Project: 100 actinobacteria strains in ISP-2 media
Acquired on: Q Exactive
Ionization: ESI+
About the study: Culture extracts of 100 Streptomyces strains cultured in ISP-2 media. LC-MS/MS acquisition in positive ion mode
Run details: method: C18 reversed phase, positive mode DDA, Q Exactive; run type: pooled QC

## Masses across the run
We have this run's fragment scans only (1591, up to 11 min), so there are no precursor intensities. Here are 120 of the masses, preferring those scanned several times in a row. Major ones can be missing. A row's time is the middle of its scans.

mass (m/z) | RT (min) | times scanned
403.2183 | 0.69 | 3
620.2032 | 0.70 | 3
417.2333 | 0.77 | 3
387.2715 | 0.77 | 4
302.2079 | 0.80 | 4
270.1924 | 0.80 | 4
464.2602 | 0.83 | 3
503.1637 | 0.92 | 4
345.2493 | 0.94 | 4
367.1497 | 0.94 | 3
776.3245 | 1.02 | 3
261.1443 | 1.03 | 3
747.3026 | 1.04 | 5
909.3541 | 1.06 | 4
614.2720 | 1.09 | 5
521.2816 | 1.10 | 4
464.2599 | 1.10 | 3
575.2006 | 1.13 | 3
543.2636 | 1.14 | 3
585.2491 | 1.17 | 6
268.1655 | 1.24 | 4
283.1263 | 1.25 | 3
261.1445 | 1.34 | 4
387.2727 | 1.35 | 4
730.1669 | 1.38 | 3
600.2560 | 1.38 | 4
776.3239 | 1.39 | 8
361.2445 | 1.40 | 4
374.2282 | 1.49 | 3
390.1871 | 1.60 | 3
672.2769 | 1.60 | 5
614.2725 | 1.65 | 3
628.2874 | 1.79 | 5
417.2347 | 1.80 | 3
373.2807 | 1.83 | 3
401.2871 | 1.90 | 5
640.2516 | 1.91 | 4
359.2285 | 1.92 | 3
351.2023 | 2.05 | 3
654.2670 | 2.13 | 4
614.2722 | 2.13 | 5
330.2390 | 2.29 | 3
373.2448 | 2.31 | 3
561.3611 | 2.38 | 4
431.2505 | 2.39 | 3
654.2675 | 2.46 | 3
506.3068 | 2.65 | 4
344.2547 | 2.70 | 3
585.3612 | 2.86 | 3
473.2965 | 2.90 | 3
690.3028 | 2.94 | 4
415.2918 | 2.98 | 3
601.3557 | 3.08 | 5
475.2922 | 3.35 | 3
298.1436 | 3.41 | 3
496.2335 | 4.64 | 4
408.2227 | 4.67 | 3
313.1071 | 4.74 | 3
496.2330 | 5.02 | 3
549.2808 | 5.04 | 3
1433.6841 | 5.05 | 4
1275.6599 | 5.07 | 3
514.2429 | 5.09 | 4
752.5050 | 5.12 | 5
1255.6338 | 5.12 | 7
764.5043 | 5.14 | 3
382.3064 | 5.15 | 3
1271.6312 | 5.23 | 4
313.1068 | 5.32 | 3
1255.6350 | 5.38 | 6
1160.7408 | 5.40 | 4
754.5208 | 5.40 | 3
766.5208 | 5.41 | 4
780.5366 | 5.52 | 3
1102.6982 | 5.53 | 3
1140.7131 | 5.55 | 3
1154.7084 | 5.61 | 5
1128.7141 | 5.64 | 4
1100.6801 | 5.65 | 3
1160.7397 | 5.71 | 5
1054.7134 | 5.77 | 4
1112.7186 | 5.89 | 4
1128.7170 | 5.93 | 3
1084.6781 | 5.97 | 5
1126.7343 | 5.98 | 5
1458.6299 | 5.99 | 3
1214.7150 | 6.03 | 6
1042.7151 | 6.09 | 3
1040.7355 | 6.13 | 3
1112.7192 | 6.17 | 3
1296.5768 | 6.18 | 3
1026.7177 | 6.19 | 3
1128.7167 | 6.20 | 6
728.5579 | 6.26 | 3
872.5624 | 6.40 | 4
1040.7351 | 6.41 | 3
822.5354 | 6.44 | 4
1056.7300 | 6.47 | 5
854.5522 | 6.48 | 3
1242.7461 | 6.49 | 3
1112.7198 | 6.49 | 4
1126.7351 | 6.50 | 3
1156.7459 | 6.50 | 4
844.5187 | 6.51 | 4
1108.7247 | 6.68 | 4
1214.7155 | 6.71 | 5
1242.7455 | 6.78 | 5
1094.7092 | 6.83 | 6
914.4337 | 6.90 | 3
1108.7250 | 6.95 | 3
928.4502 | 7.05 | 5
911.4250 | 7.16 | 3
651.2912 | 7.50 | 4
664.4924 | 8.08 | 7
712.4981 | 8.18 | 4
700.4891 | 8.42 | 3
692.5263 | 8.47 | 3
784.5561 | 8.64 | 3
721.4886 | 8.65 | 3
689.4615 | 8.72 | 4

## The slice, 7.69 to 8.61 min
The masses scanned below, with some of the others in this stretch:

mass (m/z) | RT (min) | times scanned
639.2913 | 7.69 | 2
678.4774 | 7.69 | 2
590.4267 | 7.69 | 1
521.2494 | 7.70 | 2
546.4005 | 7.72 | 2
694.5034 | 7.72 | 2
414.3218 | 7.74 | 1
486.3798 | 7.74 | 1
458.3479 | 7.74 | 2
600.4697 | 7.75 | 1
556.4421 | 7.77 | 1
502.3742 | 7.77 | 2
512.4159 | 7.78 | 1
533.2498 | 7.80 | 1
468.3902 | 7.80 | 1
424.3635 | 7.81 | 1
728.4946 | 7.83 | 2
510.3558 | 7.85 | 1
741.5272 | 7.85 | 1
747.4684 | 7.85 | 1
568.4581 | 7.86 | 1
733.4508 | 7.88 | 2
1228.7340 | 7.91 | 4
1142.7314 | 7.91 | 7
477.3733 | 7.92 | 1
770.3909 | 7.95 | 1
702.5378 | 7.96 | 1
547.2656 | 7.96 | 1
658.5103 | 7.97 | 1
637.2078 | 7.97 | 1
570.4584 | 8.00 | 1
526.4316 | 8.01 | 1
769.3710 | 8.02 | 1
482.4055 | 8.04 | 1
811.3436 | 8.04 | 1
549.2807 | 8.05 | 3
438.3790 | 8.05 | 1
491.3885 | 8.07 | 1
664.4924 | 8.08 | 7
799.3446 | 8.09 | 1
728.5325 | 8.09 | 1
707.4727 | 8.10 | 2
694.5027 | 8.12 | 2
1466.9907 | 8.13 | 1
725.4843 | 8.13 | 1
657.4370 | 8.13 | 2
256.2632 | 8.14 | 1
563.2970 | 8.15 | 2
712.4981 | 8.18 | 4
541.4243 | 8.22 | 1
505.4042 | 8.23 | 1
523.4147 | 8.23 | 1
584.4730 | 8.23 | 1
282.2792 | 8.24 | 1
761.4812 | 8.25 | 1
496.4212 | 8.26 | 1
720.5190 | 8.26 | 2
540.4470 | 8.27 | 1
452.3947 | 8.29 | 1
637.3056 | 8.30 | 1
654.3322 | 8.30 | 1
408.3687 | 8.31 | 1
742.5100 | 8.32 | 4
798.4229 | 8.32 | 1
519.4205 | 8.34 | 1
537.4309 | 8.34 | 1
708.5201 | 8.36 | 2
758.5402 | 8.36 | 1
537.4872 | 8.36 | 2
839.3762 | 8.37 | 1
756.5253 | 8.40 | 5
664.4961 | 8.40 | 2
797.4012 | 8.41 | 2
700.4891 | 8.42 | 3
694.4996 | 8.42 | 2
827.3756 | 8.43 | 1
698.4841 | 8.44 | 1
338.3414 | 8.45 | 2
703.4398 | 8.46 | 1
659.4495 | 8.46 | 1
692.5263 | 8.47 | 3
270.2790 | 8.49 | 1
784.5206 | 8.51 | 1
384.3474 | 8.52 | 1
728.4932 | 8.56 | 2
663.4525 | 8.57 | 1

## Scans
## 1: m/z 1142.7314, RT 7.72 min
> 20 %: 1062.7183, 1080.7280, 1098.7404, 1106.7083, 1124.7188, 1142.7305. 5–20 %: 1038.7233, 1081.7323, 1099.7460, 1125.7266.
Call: [M+H]+ of C59H103N3O18; a weak lead is Niphimycin, CNC(=N)NCCCC=CCCCC(C)CC(C)C1OC(=O)C(C)C(O)C=CC(C)C(O)CC(O)C(C)C(O)CCC(C)C(O)CC2(O)OC(CC(OC(=O)CC(=O)O)CC(O)CC(O)C(C)C(O)C=CC=CC1C)CC(O)C2O or something close to it.
Peak formulas, by exact mass:
- 1038.7233 C56H100N3O14+
- 1062.7183 C58H100N3O14+ (CH4O4 lost)
- 1098.7404 C58H104N3O16+ (CO2 lost)
- 1106.7083 C59H100N3O16+ (2 H2O lost)
- 1124.7188 C59H102N3O17+ (H2O lost)
- 1125.7266 C59H103N3O17+•
- 1142.7305 precursor
Chance of each structure for C59H103N3O18 [M+H]+:
- Niphimycin, CNC(=N)NCCCC=CCCCC(C)CC(C)C1OC(=O)C(C)C(O)C=CC(C)C(O)CC(O)C(C)C(O)CCC(C)C(O)CC2(O)OC(CC(OC(=O)CC(=O)O)CC(O)CC(O)C(C)C(O)C=CC=CC1C)CC(O)C2O, p=0.25
- Scopafungin, CC(CCCC=CCCCN(C)C(=N)N)CC(C)C1OC(=O)C(C)C(O)C=CC(C)C(O)C(C)C(O)C(C)C(O)CCCC(O)CC2(O)OC(CC(OC(=O)CC(=O)O)CC(O)CC(O)C(C)C(O)C=CC=CC1C)CC(O)C2O, p=0.21
- niphimycin C, CN=C(N)NCCCC=CCCCC(C)CC(C)C1OC(=O)C(C)C(O)C=CC(C)C(O)CC(O)C(C)C(O)CCC(C)C(O)CC2(O)OC(CC(O)CC(OC(=O)CC(=O)O)CC(O)C(C)C(O)C=CC=CC1C)CC(O)C2O, p=0.11
- not listed, p=0.43

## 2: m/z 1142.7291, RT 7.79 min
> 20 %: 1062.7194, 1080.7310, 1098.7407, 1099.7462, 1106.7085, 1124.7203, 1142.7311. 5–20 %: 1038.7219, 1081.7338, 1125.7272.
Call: [M+H]+ of C59H103N3O18; a weak lead is Niphimycin, CNC(=N)NCCCC=CCCCC(C)CC(C)C1OC(=O)C(C)C(O)C=CC(C)C(O)CC(O)C(C)C(O)CCC(C)C(O)CC2(O)OC(CC(OC(=O)CC(=O)O)CC(O)CC(O)C(C)C(O)C=CC=CC1C)CC(O)C2O or something close to it.
Peak formulas, by exact mass:
- 1038.7219 C56H100N3O14+
- 1062.7194 C58H100N3O14+ (CH4O4 lost)
- 1080.7310 C58H102N3O15+ (CH2O3 lost)
- 1098.7407 C58H104N3O16+ (CO2 lost)
- 1106.7085 C59H100N3O16+ (2 H2O lost)
- 1124.7203 C59H102N3O17+ (H2O lost)
- 1142.7311 precursor
Chance of each structure for C59H103N3O18 [M+H]+:
- Niphimycin, CNC(=N)NCCCC=CCCCC(C)CC(C)C1OC(=O)C(C)C(O)C=CC(C)C(O)CC(O)C(C)C(O)CCC(C)C(O)CC2(O)OC(CC(OC(=O)CC(=O)O)CC(O)CC(O)C(C)C(O)C=CC=CC1C)CC(O)C2O, p=0.25
- Scopafungin, CC(CCCC=CCCCN(C)C(=N)N)CC(C)C1OC(=O)C(C)C(O)C=CC(C)C(O)C(C)C(O)C(C)C(O)CCCC(O)CC2(O)OC(CC(OC(=O)CC(=O)O)CC(O)CC(O)C(C)C(O)C=CC=CC1C)CC(O)C2O, p=0.21
- niphimycin C, CN=C(N)NCCCC=CCCCC(C)CC(C)C1OC(=O)C(C)C(O)C=CC(C)C(O)CC(O)C(C)C(O)CCC(C)C(O)CC2(O)OC(CC(O)CC(OC(=O)CC(=O)O)CC(O)C(C)C(O)C=CC=CC1C)CC(O)C2O, p=0.11
- not listed, p=0.43

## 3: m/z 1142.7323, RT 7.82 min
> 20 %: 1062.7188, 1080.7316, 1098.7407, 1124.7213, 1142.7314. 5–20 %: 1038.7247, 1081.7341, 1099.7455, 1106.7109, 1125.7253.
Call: [M+H]+ of C59H103N3O18; a weak lead is Niphimycin, CNC(=N)NCCCC=CCCCC(C)CC(C)C1OC(=O)C(C)C(O)C=CC(C)C(O)CC(O)C(C)C(O)CCC(C)C(O)CC2(O)OC(CC(OC(=O)CC(=O)O)CC(O)CC(O)C(C)C(O)C=CC=CC1C)CC(O)C2O or something close to it. Likely class: Macrolides and analogues.
Peak formulas, by exact mass:
- 1062.7188 C58H100N3O14+ (CH4O4 lost)
- 1080.7316 C58H102N3O15+ (CH2O3 lost)
- 1098.7407 C58H104N3O16+ (CO2 lost)
- 1106.7109 C59H100N3O16+ (2 H2O lost)
- 1124.7213 C59H102N3O17+ (H2O lost)
- 1142.7314 precursor
Chance of each structure for C59H103N3O18 [M+H]+:
- Niphimycin, CNC(=N)NCCCC=CCCCC(C)CC(C)C1OC(=O)C(C)C(O)C=CC(C)C(O)CC(O)C(C)C(O)CCC(C)C(O)CC2(O)OC(CC(OC(=O)CC(=O)O)CC(O)CC(O)C(C)C(O)C=CC=CC1C)CC(O)C2O, p=0.25
- Scopafungin, CC(CCCC=CCCCN(C)C(=N)N)CC(C)C1OC(=O)C(C)C(O)C=CC(C)C(O)C(C)C(O)C(C)C(O)CCCC(O)CC2(O)OC(CC(OC(=O)CC(=O)O)CC(O)CC(O)C(C)C(O)C=CC=CC1C)CC(O)C2O, p=0.21
- niphimycin C, CN=C(N)NCCCC=CCCCC(C)CC(C)C1OC(=O)C(C)C(O)C=CC(C)C(O)CC(O)C(C)C(O)CCC(C)C(O)CC2(O)OC(CC(O)CC(OC(=O)CC(=O)O)CC(O)C(C)C(O)C=CC=CC1C)CC(O)C2O, p=0.11
- not listed, p=0.43

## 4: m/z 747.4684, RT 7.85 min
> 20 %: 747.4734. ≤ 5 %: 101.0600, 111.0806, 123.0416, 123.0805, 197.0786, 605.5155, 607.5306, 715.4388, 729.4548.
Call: Fragments with one fitting formula: 123.0805 C8H11O+, 111.0806 C7H11O+, 101.0600 C5H9O2+.

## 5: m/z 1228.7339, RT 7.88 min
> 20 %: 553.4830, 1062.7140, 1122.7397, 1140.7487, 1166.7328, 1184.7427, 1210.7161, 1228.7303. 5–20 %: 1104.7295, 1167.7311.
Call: Tentative composition C62H106N3O21+.
Peak formulas, by exact mass:
- 1104.7295 C60H102N3O15+
- 1122.7397 C60H104N3O16+
- 1140.7487 C60H106N3O17+ (C2O4 lost)
- 1166.7328 C61H104N3O18+ (CH2O3 lost)
- 1184.7427 C61H106N3O19+ (CO2 lost)
- 1228.7303 precursor

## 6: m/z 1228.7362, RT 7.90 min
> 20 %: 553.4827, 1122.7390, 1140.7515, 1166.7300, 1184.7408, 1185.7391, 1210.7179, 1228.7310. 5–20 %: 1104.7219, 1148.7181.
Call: C62H106N3O21+; most likely C62H105N3O21 as [M+H]+. No structure assigned.
Peak formulas, by exact mass:
- 1104.7219 C61H102NO16+
- 1140.7515 C60H106N3O17+ (C2O4 lost)
- 1166.7300 C61H104N3O18+ (CH2O3 lost)
- 1184.7408 C61H106N3O19+ (CO2 lost)
- 1210.7179 C62H104N3O20+ (H2O lost)
- 1228.7310 precursor
Chance of each structure for C62H105N3O21 [M+H]+:
- 19-O-malonylniphimycin, CNC(=N)NCCCC=CCCCC(C)CC(C)C1OC(=O)C(C)C(O)C=CC(C)C(O)CC(O)C(C)C(O)CCC(C)C(O)CC2(O)OC(CC(OC(=O)CC(=O)O)CC(O)CC(O)C(C)C(O)C=CC=CC1C)CC(OC(=O)CC(=O)O)C2O, p=0.16
- Niphimycin D, CN=C(N)NCCCC=CCCCC(C)CC(C)C1OC(=O)C(C)C(O)C=CC(C)C(O)CC(O)C(C)C(O)CCC(C)C(O)CC2(O)OC(CC(O)CC(OC(=O)CC(=O)O)CC(O)C(C)C(O)C=CC=CC1C)CC(OC(=O)CC(=O)O)C2O, p=0.09
- Niphimycin E, CNC(=N)NCCCC=CCCCC(C)CC(C)C1OC(=O)C(C)C(O)C=CC(C)C(O)CC(O)C(C)C(O)CCC(C)C(OC(=O)CC(=O)O)CC2(O)OC(CC(OC(=O)CC(=O)O)CC(O)CC(O)C(C)C(O)C=CC=CC1C)CC(O)C2O, p=0.04
- CNC(=N)NCCCC=CCCCC(C)CC(C)C1OC(=O)C(C)C(O)C=CC(C)C(O)CC(O)C(C)C(O)CCC(C)C(O)CC2(O)OC(CC(OC(=O)CC(=O)O)CC(O)CC(O)C(C)C(O)C=CC=CC1C)CC(O)C2OC(=O)CC(=O)O, p=0.03
- not listed, p=0.68

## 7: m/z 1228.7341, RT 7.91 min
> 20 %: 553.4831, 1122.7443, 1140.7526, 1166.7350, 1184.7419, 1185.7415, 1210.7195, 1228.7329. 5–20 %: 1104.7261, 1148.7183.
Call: C62H106N3O21+; most likely C62H105N3O21 as [M+H]+. No structure assigned.
Peak formulas, by exact mass:
- 1122.7443 C60H104N3O16+
- 1140.7526 C60H106N3O17+ (C2O4 lost)
- 1166.7350 C61H104N3O18+ (CH2O3 lost)
- 1184.7419 C61H106N3O19+ (CO2 lost)
- 1210.7195 C62H104N3O20+ (H2O lost)
- 1228.7329 precursor
Chance of each structure for C62H105N3O21 [M+H]+:
- 19-O-malonylniphimycin, CNC(=N)NCCCC=CCCCC(C)CC(C)C1OC(=O)C(C)C(O)C=CC(C)C(O)CC(O)C(C)C(O)CCC(C)C(O)CC2(O)OC(CC(OC(=O)CC(=O)O)CC(O)CC(O)C(C)C(O)C=CC=CC1C)CC(OC(=O)CC(=O)O)C2O, p=0.16
- Niphimycin D, CN=C(N)NCCCC=CCCCC(C)CC(C)C1OC(=O)C(C)C(O)C=CC(C)C(O)CC(O)C(C)C(O)CCC(C)C(O)CC2(O)OC(CC(O)CC(OC(=O)CC(=O)O)CC(O)C(C)C(O)C=CC=CC1C)CC(OC(=O)CC(=O)O)C2O, p=0.09
- Niphimycin E, CNC(=N)NCCCC=CCCCC(C)CC(C)C1OC(=O)C(C)C(O)C=CC(C)C(O)CC(O)C(C)C(O)CCC(C)C(OC(=O)CC(=O)O)CC2(O)OC(CC(OC(=O)CC(=O)O)CC(O)CC(O)C(C)C(O)C=CC=CC1C)CC(O)C2O, p=0.04
- CNC(=N)NCCCC=CCCCC(C)CC(C)C1OC(=O)C(C)C(O)C=CC(C)C(O)CC(O)C(C)C(O)CCC(C)C(O)CC2(O)OC(CC(OC(=O)CC(=O)O)CC(O)CC(O)C(C)C(O)C=CC=CC1C)CC(O)C2OC(=O)CC(=O)O, p=0.03
- not listed, p=0.68

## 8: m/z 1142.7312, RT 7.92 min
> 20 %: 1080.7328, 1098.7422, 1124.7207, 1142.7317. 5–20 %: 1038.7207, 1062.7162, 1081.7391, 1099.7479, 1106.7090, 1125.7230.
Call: [M+H]+ of C59H103N3O18; a weak lead is Niphimycin, CNC(=N)NCCCC=CCCCC(C)CC(C)C1OC(=O)C(C)C(O)C=CC(C)C(O)CC(O)C(C)C(O)CCC(C)C(O)CC2(O)OC(CC(OC(=O)CC(=O)O)CC(O)CC(O)C(C)C(O)C=CC=CC1C)CC(O)C2O or something close to it. Likely class: Macrolides and analogues.
Peak formulas, by exact mass:
- 1038.7207 C56H100N3O14+
- 1062.7162 C55H102N2O17+•
- 1080.7328 C58H102N3O15+ (CH2O3 lost)
- 1098.7422 C58H104N3O16+ (CO2 lost)
- 1106.7090 C59H100N3O16+ (2 H2O lost)
- 1124.7207 C59H102N3O17+ (H2O lost)
- 1142.7317 precursor
Chance of each structure for C59H103N3O18 [M+H]+:
- Niphimycin, CNC(=N)NCCCC=CCCCC(C)CC(C)C1OC(=O)C(C)C(O)C=CC(C)C(O)CC(O)C(C)C(O)CCC(C)C(O)CC2(O)OC(CC(OC(=O)CC(=O)O)CC(O)CC(O)C(C)C(O)C=CC=CC1C)CC(O)C2O, p=0.25
- Scopafungin, CC(CCCC=CCCCN(C)C(=N)N)CC(C)C1OC(=O)C(C)C(O)C=CC(C)C(O)C(C)C(O)C(C)C(O)CCCC(O)CC2(O)OC(CC(OC(=O)CC(=O)O)CC(O)CC(O)C(C)C(O)C=CC=CC1C)CC(O)C2O, p=0.21
- niphimycin C, CN=C(N)NCCCC=CCCCC(C)CC(C)C1OC(=O)C(C)C(O)C=CC(C)C(O)CC(O)C(C)C(O)CCC(C)C(O)CC2(O)OC(CC(O)CC(OC(=O)CC(=O)O)CC(O)C(C)C(O)C=CC=CC1C)CC(O)C2O, p=0.11
- not listed, p=0.43

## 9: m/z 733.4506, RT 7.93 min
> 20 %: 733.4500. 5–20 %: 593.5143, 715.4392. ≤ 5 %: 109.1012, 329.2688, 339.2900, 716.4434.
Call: The ion is C39H66NaO11+. Another ion of the same compound would help confirm this.

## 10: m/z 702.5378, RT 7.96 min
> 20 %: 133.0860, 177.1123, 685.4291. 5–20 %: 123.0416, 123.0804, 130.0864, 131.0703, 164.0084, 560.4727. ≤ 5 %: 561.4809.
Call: C35H76NO12+; most likely C35H72O12 as [M+NH4]+. No structure assigned. Likely class: Organooxygen compounds. A better scan would help confirm this.
Peak formulas, by exact mass:
- 123.0804 C8H11O+
- 131.0703 C6H11O3+
- 133.0860 C6H13O3+
- 177.1123 C8H17O4+
Chance of each structure for C35H72O12 [M+NH4]+:
- CCCCCCCCCCCCCOCCOCCOCCOCCOCCOCCOCCOCCOCCOCCOCCO, p=0.23
- CC(C)CCCCCCCCCCOCCOCCOCCOCCOCCOCCOCCOCCOCCOCCOCCO, p=0.10
- not listed, p=0.67

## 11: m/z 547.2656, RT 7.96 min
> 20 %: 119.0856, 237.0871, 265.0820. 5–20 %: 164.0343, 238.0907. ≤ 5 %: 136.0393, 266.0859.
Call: Tentative composition C28H39N2O9+. A better scan would help confirm this.
Peak formulas, by exact mass:
- 119.0856 C9H11+
- 136.0393 C7H6NO2+
- 164.0343 C8H6NO3+
- 237.0871 C11H13N2O4+
- 265.0820 C12H13N2O5+
Chance of each structure for C28H38N2O9 [M+H]+:
- CCCCC1C(=O)OC(C)C(NC(=O)c2cccc(NC=O)c2O)C(=O)OC(C)C1OC(=O)C1CCCCC1 (in silico), p=0.07
- CC=C(C)C(=O)OC1C(C)OC(=O)C(NC(=O)c2cccc(NC=O)c2O)C(C)OC(=O)C1CCCCCC (in silico), p=0.03
- not listed, p=0.90

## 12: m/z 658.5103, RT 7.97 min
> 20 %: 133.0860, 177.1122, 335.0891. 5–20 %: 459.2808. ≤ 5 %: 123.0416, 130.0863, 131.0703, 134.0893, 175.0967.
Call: C33H72NO11+; most likely C33H68O11 as [M+NH4]+. No structure assigned. Likely class: Organooxygen compounds.
Peak formulas, by exact mass:
- 133.0860 C6H13O3+
- 177.1122 C8H17O4+
- 459.2808 C20H43O11+
Chance of each structure for C33H68O11 [M+NH4]+:
- CCCCCCCCCCCC(C)OCCOCCOCCOCCOCCOCCOCCOCCOCCOCCO, p=0.15
- C13-Alcohol-10-ethoxylate, CCCCCCCCCCCCCOCCOCCOCCOCCOCCOCCOCCOCCOCCOCCO, p=0.10
- not listed, p=0.75

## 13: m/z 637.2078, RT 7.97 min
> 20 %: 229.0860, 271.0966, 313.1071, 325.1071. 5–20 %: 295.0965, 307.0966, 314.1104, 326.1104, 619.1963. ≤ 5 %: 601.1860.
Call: C37H33O10+; most likely C37H32O10 as [M+H]+. No structure assigned.
Peak formulas, by exact mass:
- 229.0860 C14H13O3+
- 271.0966 C16H15O4+
- 295.0965 C18H15O4+
- 307.0966 C19H15O4+
- 313.1071 C18H17O5+
- 325.1071 C19H17O5+
- 619.1963 C37H31O9+ (H2O lost)
Chance of each structure for C37H32O10 [M+H]+:
- CCCc1cc(=O)c2c(Cc3cc(O)c(Cc4c(O)cc(Cc5cccc6oc(CCC)cc(=O)c56)oc4=O)c(=O)o3)cccc2o1 (in silico), p=0.22
- not listed, p=0.78

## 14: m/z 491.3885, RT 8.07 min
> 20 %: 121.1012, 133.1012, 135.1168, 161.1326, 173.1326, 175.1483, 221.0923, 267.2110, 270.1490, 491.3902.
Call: Tentative composition C34H51O2+. Another ion of the same compound would help confirm this.
Peak formulas, by exact mass:
- 121.1012 C9H13+
- 133.1012 C10H13+
- 135.1168 C10H15+
- 161.1326 C12H17+
- 173.1326 C13H17+
- 175.1483 C13H19+
- 267.2110 C20H27+
- 491.3902 precursor

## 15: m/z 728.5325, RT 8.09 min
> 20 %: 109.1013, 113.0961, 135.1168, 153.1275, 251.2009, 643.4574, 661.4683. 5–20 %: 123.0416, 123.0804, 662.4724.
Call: Fragments with one fitting formula: 153.1275 C10H17O+, 135.1168 C10H15+, 123.0804 C8H11O+, 113.0961 C7H13O+, 109.1013 C8H13+. Candidate ion formulas, none certain: C40H74NO10+ 0.37.

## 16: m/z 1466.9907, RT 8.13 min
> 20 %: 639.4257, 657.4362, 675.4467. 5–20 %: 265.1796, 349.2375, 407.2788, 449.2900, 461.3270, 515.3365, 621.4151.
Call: The ion is C80H140NO22+. Another ion of the same compound would help confirm this. Much of the strong signal is not assigned to this ion.

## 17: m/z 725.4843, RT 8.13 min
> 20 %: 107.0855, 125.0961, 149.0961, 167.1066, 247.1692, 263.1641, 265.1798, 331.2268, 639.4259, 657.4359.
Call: [M+H]+ of C40H68O11; a weak lead is Nigericin, COC1CC(CC2CCC(C)C(C(C)C(=O)O)O2)OC2(OC(C)(C3CCC(C)(C4OC(C5OC(O)(CO)C(C)CC5C)CC4C)O3)CC2C)C1C or something close to it.
Peak formulas, by exact mass:
- 107.0855 C8H11+
- 125.0961 C8H13O+
- 149.0961 C10H13O+
- 167.1066 C10H15O2+
- 247.1692 C16H23O2+
- 263.1641 C16H23O3+
- 265.1798 C16H25O3+
- 331.2268 C21H31O3+
- 639.4259 C39H59O7+
- 657.4359 C39H61O8+
Chance of each structure for C40H68O11 [M+H]+:
- Nigericin, COC1CC(CC2CCC(C)C(C(C)C(=O)O)O2)OC2(OC(C)(C3CCC(C)(C4OC(C5OC(O)(CO)C(C)CC5C)CC4C)O3)CC2C)C1C, p=0.19
- Abierixin, COC1CC(CC(O)CCC(C)C=C(C)C(=O)O)OC2(OC(C)(C3CCC(C)(C4OC(C5OC(O)(CO)C(C)CC5C)CC4C)O3)CC2C)C1C, p=0.13
- CC1CC(C)C(O)(CO)OC1C1CC(C)C(C2(C)CCC(C3(C)CC(C)C4(OC(CC5CCC(C)C(C(C)C(=O)O)O5)CC(CO)C4C)O3)O2)O1, p=0.04
- not listed, p=0.64

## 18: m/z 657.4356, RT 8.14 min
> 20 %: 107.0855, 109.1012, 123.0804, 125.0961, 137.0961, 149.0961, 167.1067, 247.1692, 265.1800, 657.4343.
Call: C39H61O8+; most likely C39H60O8 as [M+H]+. No structure assigned.
Peak formulas, by exact mass:
- 107.0855 C8H11+
- 109.1012 C8H13+
- 123.0804 C8H11O+
- 125.0961 C8H13O+
- 137.0961 C9H13O+
- 149.0961 C10H13O+
- 167.1067 C10H15O2+
- 247.1692 C16H23O2+
- 265.1800 C16H25O3+
- 657.4343 precursor
Chance of each structure for C39H60O8 [M+H]+:
- C=CC=CCCC1OC2CCC3(C)OC4C(O)CC5(C)OC(CCC=C(C)C(C)=CC=O)C(C)CC5OC4CC3OC2CCC1(C)O, p=0.23
- C=CC=CCCC1CC(C)(O)CC2OC3CC4OC5CC(C)C(CCC=C(C)C(C)=CC=O)OC5(C)CC(O)C4OC3(C)CCC2O1, p=0.07
- not listed, p=0.70

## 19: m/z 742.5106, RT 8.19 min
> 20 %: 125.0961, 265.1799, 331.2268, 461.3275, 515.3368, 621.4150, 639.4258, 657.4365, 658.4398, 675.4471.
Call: [M+NH4]+ of C40H68O11; best candidate, uncertain: Nigericin, COC1CC(CC2CCC(C)C(C(C)C(=O)O)O2)OC2(OC(C)(C3CCC(C)(C4OC(C5OC(O)(CO)C(C)CC5C)CC4C)O3)CC2C)C1C.
Peak formulas, by exact mass:
- 125.0961 C8H13O+
- 265.1799 C16H25O3+
- 331.2268 C21H31O3+
- 461.3275 C28H45O5+
- 639.4258 C39H59O7+
- 657.4365 C39H61O8+
- 675.4471 C39H63O9+
Chance of each structure for C40H68O11 [M+NH4]+:
- Nigericin, COC1CC(CC2CCC(C)C(C(C)C(=O)O)O2)OC2(OC(C)(C3CCC(C)(C4OC(C5OC(O)(CO)C(C)CC5C)CC4C)O3)CC2C)C1C, p=0.53
- Abierixin, COC1CC(CC(O)CCC(C)C=C(C)C(=O)O)OC2(OC(C)(C3CCC(C)(C4OC(C5OC(O)(CO)C(C)CC5C)CC4C)O3)CC2C)C1C, p=0.14
- not listed, p=0.33

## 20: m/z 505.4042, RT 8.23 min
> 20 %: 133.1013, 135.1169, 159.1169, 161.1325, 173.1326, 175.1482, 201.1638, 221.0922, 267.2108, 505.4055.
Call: The ion is C35H53O2+. Another ion of the same compound would help confirm this.
Peak formulas, by exact mass:
- 133.1013 C10H13+
- 135.1169 C10H15+
- 159.1169 C12H15+
- 161.1325 C12H17+
- 173.1326 C13H17+
- 175.1482 C13H19+
- 201.1638 C15H21+
- 267.2108 C20H27+
- 505.4055 precursor

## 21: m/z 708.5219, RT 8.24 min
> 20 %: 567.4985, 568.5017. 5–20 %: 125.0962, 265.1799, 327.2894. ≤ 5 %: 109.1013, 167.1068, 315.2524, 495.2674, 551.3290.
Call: Fragments with one fitting formula: 125.0962 C8H13O+. Candidate ion formulas, none certain: C44H70NO6+ 0.08.

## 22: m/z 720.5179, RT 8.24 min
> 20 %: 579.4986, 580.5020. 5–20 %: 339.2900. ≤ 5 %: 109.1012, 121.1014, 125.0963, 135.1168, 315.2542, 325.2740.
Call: Tentative composition C38H75NO9P+.
Peak formulas, by exact mass:
- 109.1012 C8H13+
- 325.2740 C20H37O3+
- 339.2900 C21H39O3+
- 579.4986 C36H67O5+

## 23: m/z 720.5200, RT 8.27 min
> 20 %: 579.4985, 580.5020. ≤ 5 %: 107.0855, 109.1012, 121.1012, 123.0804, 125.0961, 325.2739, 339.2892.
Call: Tentative composition C38H75NO9P+.
Peak formulas, by exact mass:
- 109.1012 C8H13+
- 339.2892 C21H39O3+
- 579.4985 C36H67O5+

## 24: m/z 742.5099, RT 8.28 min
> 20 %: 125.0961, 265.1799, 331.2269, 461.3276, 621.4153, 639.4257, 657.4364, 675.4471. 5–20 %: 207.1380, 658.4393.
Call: [M+NH4]+ of C40H68O11; best candidate, uncertain: Nigericin, COC1CC(CC2CCC(C)C(C(C)C(=O)O)O2)OC2(OC(C)(C3CCC(C)(C4OC(C5OC(O)(CO)C(C)CC5C)CC4C)O3)CC2C)C1C.
Peak formulas, by exact mass:
- 125.0961 C8H13O+
- 207.1380 C13H19O2+
- 265.1799 C16H25O3+
- 331.2269 C21H31O3+
- 461.3276 C28H45O5+
- 639.4257 C39H59O7+
- 657.4364 C39H61O8+
- 675.4471 C39H63O9+
Chance of each structure for C40H68O11 [M+NH4]+:
- Nigericin, COC1CC(CC2CCC(C)C(C(C)C(=O)O)O2)OC2(OC(C)(C3CCC(C)(C4OC(C5OC(O)(CO)C(C)CC5C)CC4C)O3)CC2C)C1C, p=0.52
- Abierixin, COC1CC(CC(O)CCC(C)C=C(C)C(=O)O)OC2(OC(C)(C3CCC(C)(C4OC(C5OC(O)(CO)C(C)CC5C)CC4C)O3)CC2C)C1C, p=0.14
- not listed, p=0.34

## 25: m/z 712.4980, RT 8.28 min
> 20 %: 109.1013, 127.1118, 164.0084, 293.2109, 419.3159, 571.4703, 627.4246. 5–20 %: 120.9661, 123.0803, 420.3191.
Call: C39H70NO10+; most likely C39H66O10 as [M+NH4]+. No structure assigned. A better scan would help confirm this.
Peak formulas, by exact mass:
- 109.1013 C8H13+
- 123.0803 C8H11O+
- 127.1118 C8H15O+
- 293.2109 C18H29O3+
- 419.3159 C26H43O4+
- 571.4703 C37H63O4+
- 627.4246 C38H59O7+

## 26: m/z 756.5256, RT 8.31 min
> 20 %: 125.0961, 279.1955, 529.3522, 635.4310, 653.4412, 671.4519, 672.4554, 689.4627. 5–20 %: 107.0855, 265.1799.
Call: [M+NH4]+ of C41H70O11; a weak lead is COC1CC(CCC2CCC(C)C(C(C)C(=O)O)O2)OC2(OC(C)(C3CCC(C)(C4OC(C5OC(O)(CO)C(C)CC5C)CC4C)O3)CC2C)C1C or something close to it.
Peak formulas, by exact mass:
- 107.0855 C8H11+
- 125.0961 C8H13O+
- 265.1799 C16H25O3+
- 279.1955 C17H27O3+
- 653.4412 C40H61O7+
- 671.4519 C40H63O8+
- 689.4627 C40H65O9+

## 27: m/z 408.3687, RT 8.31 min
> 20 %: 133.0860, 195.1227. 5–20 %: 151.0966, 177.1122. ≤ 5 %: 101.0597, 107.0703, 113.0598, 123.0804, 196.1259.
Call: [M+NH4]+ of C22H46O5; a weak lead is 2-[2-[2-(2-tetradecoxyethoxy)ethoxy]ethoxy]ethanol, CCCCCCCCCCCCCCOCCOCCOCCOCCO or something close to it. Likely class: Organooxygen compounds.
Peak formulas, by exact mass:
- 107.0703 C4H11O3+
- 151.0966 C6H15O4+
- 195.1227 C8H19O5+
Chance of each structure for C22H46O5 [M+NH4]+:
- 2-[2-[2-(2-tetradecoxyethoxy)ethoxy]ethoxy]ethanol, CCCCCCCCCCCCCCOCCOCCOCCOCCO, p=0.48
- not listed, p=0.52

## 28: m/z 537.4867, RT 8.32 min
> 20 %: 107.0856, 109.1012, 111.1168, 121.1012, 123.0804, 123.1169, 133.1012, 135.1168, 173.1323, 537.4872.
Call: Fragments with one fitting formula: 173.1323 C13H17+, 135.1168 C10H15+, 133.1012 C10H13+, 123.1169 C9H15+, 123.0804 C8H11O+, 121.1012 C9H13+, 111.1168 C8H15+, 109.1012 C8H13+, 107.0856 C8H11+. Candidate ion formulas, none certain: C34H65O4+ 0.43.

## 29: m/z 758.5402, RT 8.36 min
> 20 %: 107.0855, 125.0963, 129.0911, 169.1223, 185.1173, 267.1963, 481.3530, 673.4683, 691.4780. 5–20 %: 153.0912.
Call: Fragments with one fitting formula: 169.1223 C10H17O2+, 153.0912 C9H13O2+, 129.0911 C7H13O2+, 125.0963 C8H13O+, 107.0855 C8H11+. Candidate ion formulas, none certain: C41H76NO11+ 0.42.

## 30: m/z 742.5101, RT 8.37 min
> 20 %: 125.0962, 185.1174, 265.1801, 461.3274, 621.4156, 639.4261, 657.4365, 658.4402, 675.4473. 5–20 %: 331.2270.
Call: [M+NH4]+ of C40H68O11; best candidate, uncertain: Nigericin, COC1CC(CC2CCC(C)C(C(C)C(=O)O)O2)OC2(OC(C)(C3CCC(C)(C4OC(C5OC(O)(CO)C(C)CC5C)CC4C)O3)CC2C)C1C.
Peak formulas, by exact mass:
- 125.0962 C8H13O+
- 185.1174 C10H17O3+
- 265.1801 C16H25O3+
- 331.2270 C21H31O3+
- 461.3274 C28H45O5+
- 639.4261 C39H59O7+
- 657.4365 C39H61O8+
- 675.4473 C39H63O9+
Chance of each structure for C40H68O11 [M+NH4]+:
- Nigericin, COC1CC(CC2CCC(C)C(C(C)C(=O)O)O2)OC2(OC(C)(C3CCC(C)(C4OC(C5OC(O)(CO)C(C)CC5C)CC4C)O3)CC2C)C1C, p=0.52
- Abierixin, COC1CC(CC(O)CCC(C)C=C(C)C(=O)O)OC2(OC(C)(C3CCC(C)(C4OC(C5OC(O)(CO)C(C)CC5C)CC4C)O3)CC2C)C1C, p=0.14
- not listed, p=0.34

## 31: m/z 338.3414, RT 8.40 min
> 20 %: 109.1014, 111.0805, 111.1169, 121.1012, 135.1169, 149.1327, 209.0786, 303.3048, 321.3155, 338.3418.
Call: Tentatively the lipid FA 22:1 amide (C22H43NO, [M+H]+).
Peak formulas, by exact mass:
- 109.1014 C8H13+
- 111.0805 C7H11O+
- 111.1169 C8H15+
- 121.1012 C9H13+
- 135.1169 C10H15+
- 149.1327 C11H17+
- 303.3048 C22H39+ (H2O + NH3 lost)
- 321.3155 C22H41O+ (NH3 lost)
- 338.3418 precursor

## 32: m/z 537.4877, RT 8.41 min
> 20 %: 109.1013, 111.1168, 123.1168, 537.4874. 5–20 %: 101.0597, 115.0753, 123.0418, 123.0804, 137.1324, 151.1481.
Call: Fragments with one fitting formula: 151.1481 C11H19+, 137.1324 C10H17+, 123.1168 C9H15+, 123.0804 C8H11O+, 115.0753 C6H11O2+, 111.1168 C8H15+, 109.1013 C8H13+, 101.0597 C5H9O2+.

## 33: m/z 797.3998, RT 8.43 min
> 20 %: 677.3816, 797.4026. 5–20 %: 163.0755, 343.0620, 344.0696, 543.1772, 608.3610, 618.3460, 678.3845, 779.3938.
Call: No confident match or formula.

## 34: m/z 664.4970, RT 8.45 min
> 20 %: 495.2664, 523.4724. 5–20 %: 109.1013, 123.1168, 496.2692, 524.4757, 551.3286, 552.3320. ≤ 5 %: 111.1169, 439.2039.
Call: Fragments with one fitting formula: 123.1168 C9H15+, 109.1013 C8H13+.

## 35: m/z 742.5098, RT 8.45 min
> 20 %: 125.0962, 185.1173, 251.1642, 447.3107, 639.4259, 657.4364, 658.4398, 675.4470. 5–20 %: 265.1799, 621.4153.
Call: Likely Nigericin, COC1CC(CC2CCC(C)C(C(C)C(=O)O)O2)OC2(OC(C)(C3CCC(C)(C4OC(C5OC(O)(CO)C(C)CC5C)CC4C)O3)CC2C)C1C or a close isomer (C40H68O11, [M+NH4]+).
Peak formulas, by exact mass:
- 125.0962 C8H13O+
- 185.1173 C10H17O3+
- 251.1642 C15H23O3+
- 265.1799 C16H25O3+
- 447.3107 C27H43O5+
- 639.4259 C39H59O7+
- 657.4364 C39H61O8+
- 675.4470 C39H63O9+
Chance of each structure for C40H68O11 [M+NH4]+:
- Nigericin, COC1CC(CC2CCC(C)C(C(C)C(=O)O)O2)OC2(OC(C)(C3CCC(C)(C4OC(C5OC(O)(CO)C(C)CC5C)CC4C)O3)CC2C)C1C, p=0.25
- Abierixin, COC1CC(CC(O)CCC(C)C=C(C)C(=O)O)OC2(OC(C)(C3CCC(C)(C4OC(C5OC(O)(CO)C(C)CC5C)CC4C)O3)CC2C)C1C, p=0.10
- COC(=O)C(C)C1OC(CC2CC(O)C(C)C3(O2)OC(C)(C2CCC(C)(C4OC(C5OC(O)(CO)C(C)CC5C)CC4C)O2)CC3C)CCC1C (in silico), p=0.04
- not listed, p=0.61

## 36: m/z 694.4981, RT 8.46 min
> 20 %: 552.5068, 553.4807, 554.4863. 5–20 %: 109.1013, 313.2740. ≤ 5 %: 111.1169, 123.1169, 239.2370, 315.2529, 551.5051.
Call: Neutral losses: C2H8NO4P to 553.4807. Fragments with one fitting formula: 109.1013 C8H13+.

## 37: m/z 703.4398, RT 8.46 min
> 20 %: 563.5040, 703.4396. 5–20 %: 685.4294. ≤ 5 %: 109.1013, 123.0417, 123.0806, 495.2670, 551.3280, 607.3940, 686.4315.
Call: The ion is C38H64NaO10+. Another ion of the same compound would help confirm this.

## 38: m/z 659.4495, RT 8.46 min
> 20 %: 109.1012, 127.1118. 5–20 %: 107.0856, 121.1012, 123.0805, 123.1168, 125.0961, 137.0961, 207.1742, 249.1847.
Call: [M+H]+ of C39H62O8; best candidate, uncertain: C=CC=CCCC1OC2CCC3(C)OC4C(O)CC5(C)OC(CCC=C(C)C(C)=CCO)C(C)CC5OC4CC3OC2CCC1(C)O.
Peak formulas, by exact mass:
- 107.0856 C8H11+
- 109.1012 C8H13+
- 121.1012 C9H13+
- 123.0805 C8H11O+
- 123.1168 C9H15+
- 125.0961 C8H13O+
- 127.1118 C8H15O+
- 137.0961 C9H13O+
- 207.1742 C14H23O+
- 249.1847 C16H25O2+
Chance of each structure for C39H62O8 [M+H]+:
- C=CC=CCCC1OC2CCC3(C)OC4C(O)CC5(C)OC(CCC=C(C)C(C)=CCO)C(C)CC5OC4CC3OC2CCC1(C)O, p=0.55
- not listed, p=0.45

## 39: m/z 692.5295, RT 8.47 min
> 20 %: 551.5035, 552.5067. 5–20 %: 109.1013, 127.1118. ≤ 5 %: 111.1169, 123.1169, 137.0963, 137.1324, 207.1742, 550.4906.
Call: Fragments with one fitting formula: 127.1118 C8H15O+, 109.1013 C8H13+.

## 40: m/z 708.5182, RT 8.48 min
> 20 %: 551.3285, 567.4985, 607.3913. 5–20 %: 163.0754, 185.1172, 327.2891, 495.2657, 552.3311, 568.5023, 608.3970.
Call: Tentative composition C37H75NO9P+. Likely class: Glycerophospholipids. A better scan would help confirm this.
Peak formulas, by exact mass:
- 163.0754 C10H11O2+
- 185.1172 C10H17O3+
- 327.2891 C20H39O3+
- 567.4985 C35H67O5+

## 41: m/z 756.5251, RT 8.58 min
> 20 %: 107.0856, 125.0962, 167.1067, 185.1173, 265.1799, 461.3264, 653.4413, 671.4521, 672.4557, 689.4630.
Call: C41H74NO11+; most likely C41H70O11 as [M+NH4]+. No structure assigned.
Peak formulas, by exact mass:
- 107.0856 C8H11+
- 125.0962 C8H13O+
- 167.1067 C10H15O2+
- 185.1173 C10H17O3+
- 265.1799 C16H25O3+
- 461.3264 C28H45O5+
- 653.4413 C40H61O7+
- 671.4521 C40H63O8+
- 689.4630 C40H65O9+
Chance of each structure for C41H70O11 [M+NH4]+:
- COC(=O)C(C)C1OC(CC2CC(OC)C(C)C3(O2)OC(C)(C2CCC(C)(C4OC(C5OC(O)(CO)C(C)CC5C)CC4C)O2)CC3C)CCC1C (in silico), p=0.06
- COC1CC(CC2CCC(C)C(C(C)C(=O)O)O2)OC2(OC(C)(C3CCC(C)(C4OC(C5OC(CO)(OC)C(C)CC5C)CC4C)O3)CC2C)C1C, p=0.05
- COCC1(O)OC(C2CC(C)C(C3(C)CCC(C4(C)CC(C)C5(OC(CC6CCC(C)C(C(C)C(=O)O)O6)CC(OC)C5C)O4)O3)O2)C(C)CC1C, p=0.04
- not listed, p=0.85

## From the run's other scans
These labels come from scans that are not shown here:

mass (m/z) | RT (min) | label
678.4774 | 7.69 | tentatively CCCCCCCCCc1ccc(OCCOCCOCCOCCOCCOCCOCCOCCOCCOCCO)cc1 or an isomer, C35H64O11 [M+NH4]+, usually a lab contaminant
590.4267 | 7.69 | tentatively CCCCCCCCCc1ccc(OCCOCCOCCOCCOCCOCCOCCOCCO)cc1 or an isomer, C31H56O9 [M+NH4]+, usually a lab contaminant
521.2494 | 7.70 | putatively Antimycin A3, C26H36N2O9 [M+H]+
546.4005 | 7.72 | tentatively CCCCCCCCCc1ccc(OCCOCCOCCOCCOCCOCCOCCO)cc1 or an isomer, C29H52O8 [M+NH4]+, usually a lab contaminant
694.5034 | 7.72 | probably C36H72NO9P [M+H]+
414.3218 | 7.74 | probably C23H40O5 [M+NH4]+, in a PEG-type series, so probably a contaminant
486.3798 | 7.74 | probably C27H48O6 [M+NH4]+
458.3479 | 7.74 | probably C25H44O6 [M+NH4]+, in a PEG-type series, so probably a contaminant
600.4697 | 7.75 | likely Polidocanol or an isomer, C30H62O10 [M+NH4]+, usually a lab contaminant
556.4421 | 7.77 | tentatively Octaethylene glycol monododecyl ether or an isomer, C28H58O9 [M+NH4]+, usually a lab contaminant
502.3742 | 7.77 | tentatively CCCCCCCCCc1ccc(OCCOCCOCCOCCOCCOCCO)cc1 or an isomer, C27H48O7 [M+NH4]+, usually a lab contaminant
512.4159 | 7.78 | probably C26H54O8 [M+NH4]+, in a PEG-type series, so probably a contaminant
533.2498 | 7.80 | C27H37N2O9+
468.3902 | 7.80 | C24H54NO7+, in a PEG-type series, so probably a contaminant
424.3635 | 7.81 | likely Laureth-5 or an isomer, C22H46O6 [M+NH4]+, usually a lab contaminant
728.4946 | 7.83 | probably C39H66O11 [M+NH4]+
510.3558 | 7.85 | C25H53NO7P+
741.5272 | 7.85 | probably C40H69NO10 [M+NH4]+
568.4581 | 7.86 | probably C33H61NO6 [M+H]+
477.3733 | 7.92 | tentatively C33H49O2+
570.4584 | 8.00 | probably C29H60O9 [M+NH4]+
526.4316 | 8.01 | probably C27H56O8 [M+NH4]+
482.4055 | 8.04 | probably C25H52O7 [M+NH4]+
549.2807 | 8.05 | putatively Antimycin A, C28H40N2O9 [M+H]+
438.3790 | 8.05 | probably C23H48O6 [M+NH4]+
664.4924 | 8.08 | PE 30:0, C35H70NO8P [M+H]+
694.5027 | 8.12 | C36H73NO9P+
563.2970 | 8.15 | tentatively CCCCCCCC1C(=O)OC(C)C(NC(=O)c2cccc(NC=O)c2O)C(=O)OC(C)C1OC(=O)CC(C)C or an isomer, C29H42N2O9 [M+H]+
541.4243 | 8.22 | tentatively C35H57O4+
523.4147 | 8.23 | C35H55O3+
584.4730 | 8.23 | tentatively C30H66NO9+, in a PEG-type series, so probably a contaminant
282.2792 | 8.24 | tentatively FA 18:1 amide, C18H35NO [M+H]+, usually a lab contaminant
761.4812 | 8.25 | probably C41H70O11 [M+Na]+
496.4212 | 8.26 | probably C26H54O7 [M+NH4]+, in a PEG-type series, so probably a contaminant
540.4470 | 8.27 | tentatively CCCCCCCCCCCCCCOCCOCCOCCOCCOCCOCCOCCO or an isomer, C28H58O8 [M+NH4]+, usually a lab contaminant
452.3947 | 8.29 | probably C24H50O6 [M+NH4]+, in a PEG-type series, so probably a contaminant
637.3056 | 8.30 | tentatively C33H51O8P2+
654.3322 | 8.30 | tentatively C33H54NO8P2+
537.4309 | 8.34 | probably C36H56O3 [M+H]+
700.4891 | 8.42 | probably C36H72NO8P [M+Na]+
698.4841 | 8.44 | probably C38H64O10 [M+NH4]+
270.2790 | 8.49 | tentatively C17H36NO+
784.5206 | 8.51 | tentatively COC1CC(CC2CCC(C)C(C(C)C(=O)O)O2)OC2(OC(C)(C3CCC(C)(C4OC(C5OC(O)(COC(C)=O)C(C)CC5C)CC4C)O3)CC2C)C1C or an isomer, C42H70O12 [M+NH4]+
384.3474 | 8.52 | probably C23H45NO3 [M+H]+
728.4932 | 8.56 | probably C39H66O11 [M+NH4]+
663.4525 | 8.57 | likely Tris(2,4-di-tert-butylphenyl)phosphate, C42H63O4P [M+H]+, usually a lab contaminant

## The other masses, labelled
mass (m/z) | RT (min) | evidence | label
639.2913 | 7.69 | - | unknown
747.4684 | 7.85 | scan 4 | unknown
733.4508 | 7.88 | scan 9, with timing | probably [M+Na]+ of the molecule that gives 728.4946 (C39H66O11)
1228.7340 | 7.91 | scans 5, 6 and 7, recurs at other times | probably C62H105N3O21 [M+H]+ (perhaps background, or a peak's tail)
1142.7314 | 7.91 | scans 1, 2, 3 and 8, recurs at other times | tentatively Niphimycin or an isomer, C59H103N3O18 [M+H]+ (perhaps background, or a peak's tail)
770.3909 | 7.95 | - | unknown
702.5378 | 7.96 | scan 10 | probably C35H72O12 [M+NH4]+
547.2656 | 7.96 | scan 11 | tentatively C28H39N2O9+
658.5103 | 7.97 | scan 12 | probably C33H68O11 [M+NH4]+
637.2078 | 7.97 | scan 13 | probably C37H32O10 [M+H]+
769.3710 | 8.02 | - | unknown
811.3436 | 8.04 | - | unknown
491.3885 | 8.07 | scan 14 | tentatively C34H51O2+
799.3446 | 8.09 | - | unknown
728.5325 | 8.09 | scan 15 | unknown
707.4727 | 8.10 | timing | probably [M+H-H2O]+ of the molecule that gives 725.4843 (tentatively Nigericin or an isomer)
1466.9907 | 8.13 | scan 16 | probably C80H140NO22+ (the spectrum may be mixed)
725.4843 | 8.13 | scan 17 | tentatively Nigericin or an isomer, C40H68O11 [M+H]+
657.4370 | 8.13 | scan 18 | probably C39H60O8 [M+H]+
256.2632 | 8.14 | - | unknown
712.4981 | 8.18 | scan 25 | probably C39H66O10 [M+NH4]+
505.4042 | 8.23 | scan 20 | probably C35H53O2+
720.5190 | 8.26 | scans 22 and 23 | tentatively C38H75NO9P+
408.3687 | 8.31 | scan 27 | tentatively 2-[2-[2-(2-tetradecoxyethoxy)ethoxy]ethoxy]ethanol or an isomer, C22H46O5 [M+NH4]+, usually a lab contaminant
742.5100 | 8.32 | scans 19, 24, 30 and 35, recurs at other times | likely Nigericin or an isomer, C40H68O11 [M+NH4]+ (perhaps background, or a peak's tail)
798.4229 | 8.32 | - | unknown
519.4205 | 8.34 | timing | probably [M+H-H2O]+ of the molecule that gives 537.4309 (C36H56O3)
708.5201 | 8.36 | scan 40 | tentatively C37H75NO9P+
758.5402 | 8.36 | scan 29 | unknown
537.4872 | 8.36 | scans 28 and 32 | unknown
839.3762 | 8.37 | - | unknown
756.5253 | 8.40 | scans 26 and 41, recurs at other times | tentatively COC1CC(CCC2CCC(C)C(C(C)C(=O)O)O2)OC2(OC(C)(C3CCC(C)(C4OC(C5OC(O)(CO)C(C)CC5C)CC4C)O3)CC2C)C1C or an isomer, C41H70O11 [M+NH4]+ (perhaps background, or a peak's tail)
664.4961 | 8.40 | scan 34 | unknown
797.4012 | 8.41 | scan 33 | unknown
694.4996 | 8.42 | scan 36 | unknown
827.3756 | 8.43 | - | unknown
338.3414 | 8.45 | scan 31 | tentatively FA 22:1 amide, C22H43NO [M+H]+, usually a lab contaminant
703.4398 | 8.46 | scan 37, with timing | probably [M+Na]+ of the molecule that gives 698.4841 (C38H64O10)
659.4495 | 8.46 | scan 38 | tentatively C=CC=CCCC1OC2CCC3(C)OC4C(O)CC5(C)OC(CCC=C(C)C(C)=CCO)C(C)CC5OC4CC3OC2CCC1(C)O, C39H62O8 [M+H]+
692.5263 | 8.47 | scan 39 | unknown

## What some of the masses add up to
- At 7.83 min, 2 masses probably come from one molecule, C39H66O11: 728.4946 [M+NH4]+ and 733.4508 [M+Na]+.
- At 8.13 min, 2 masses probably come from one molecule, tentatively Nigericin or an isomer (C40H68O11): 725.4843 [M+H]+ and 707.4727 [M+H-H2O]+.
- At 8.34 min, 2 masses probably come from one molecule, C36H56O3: 537.4309 [M+H]+ and 519.4205 [M+H-H2O]+.
- At 8.44 min, 2 masses probably come from one molecule, C38H64O10: 698.4841 [M+NH4]+ and 703.4398 [M+Na]+.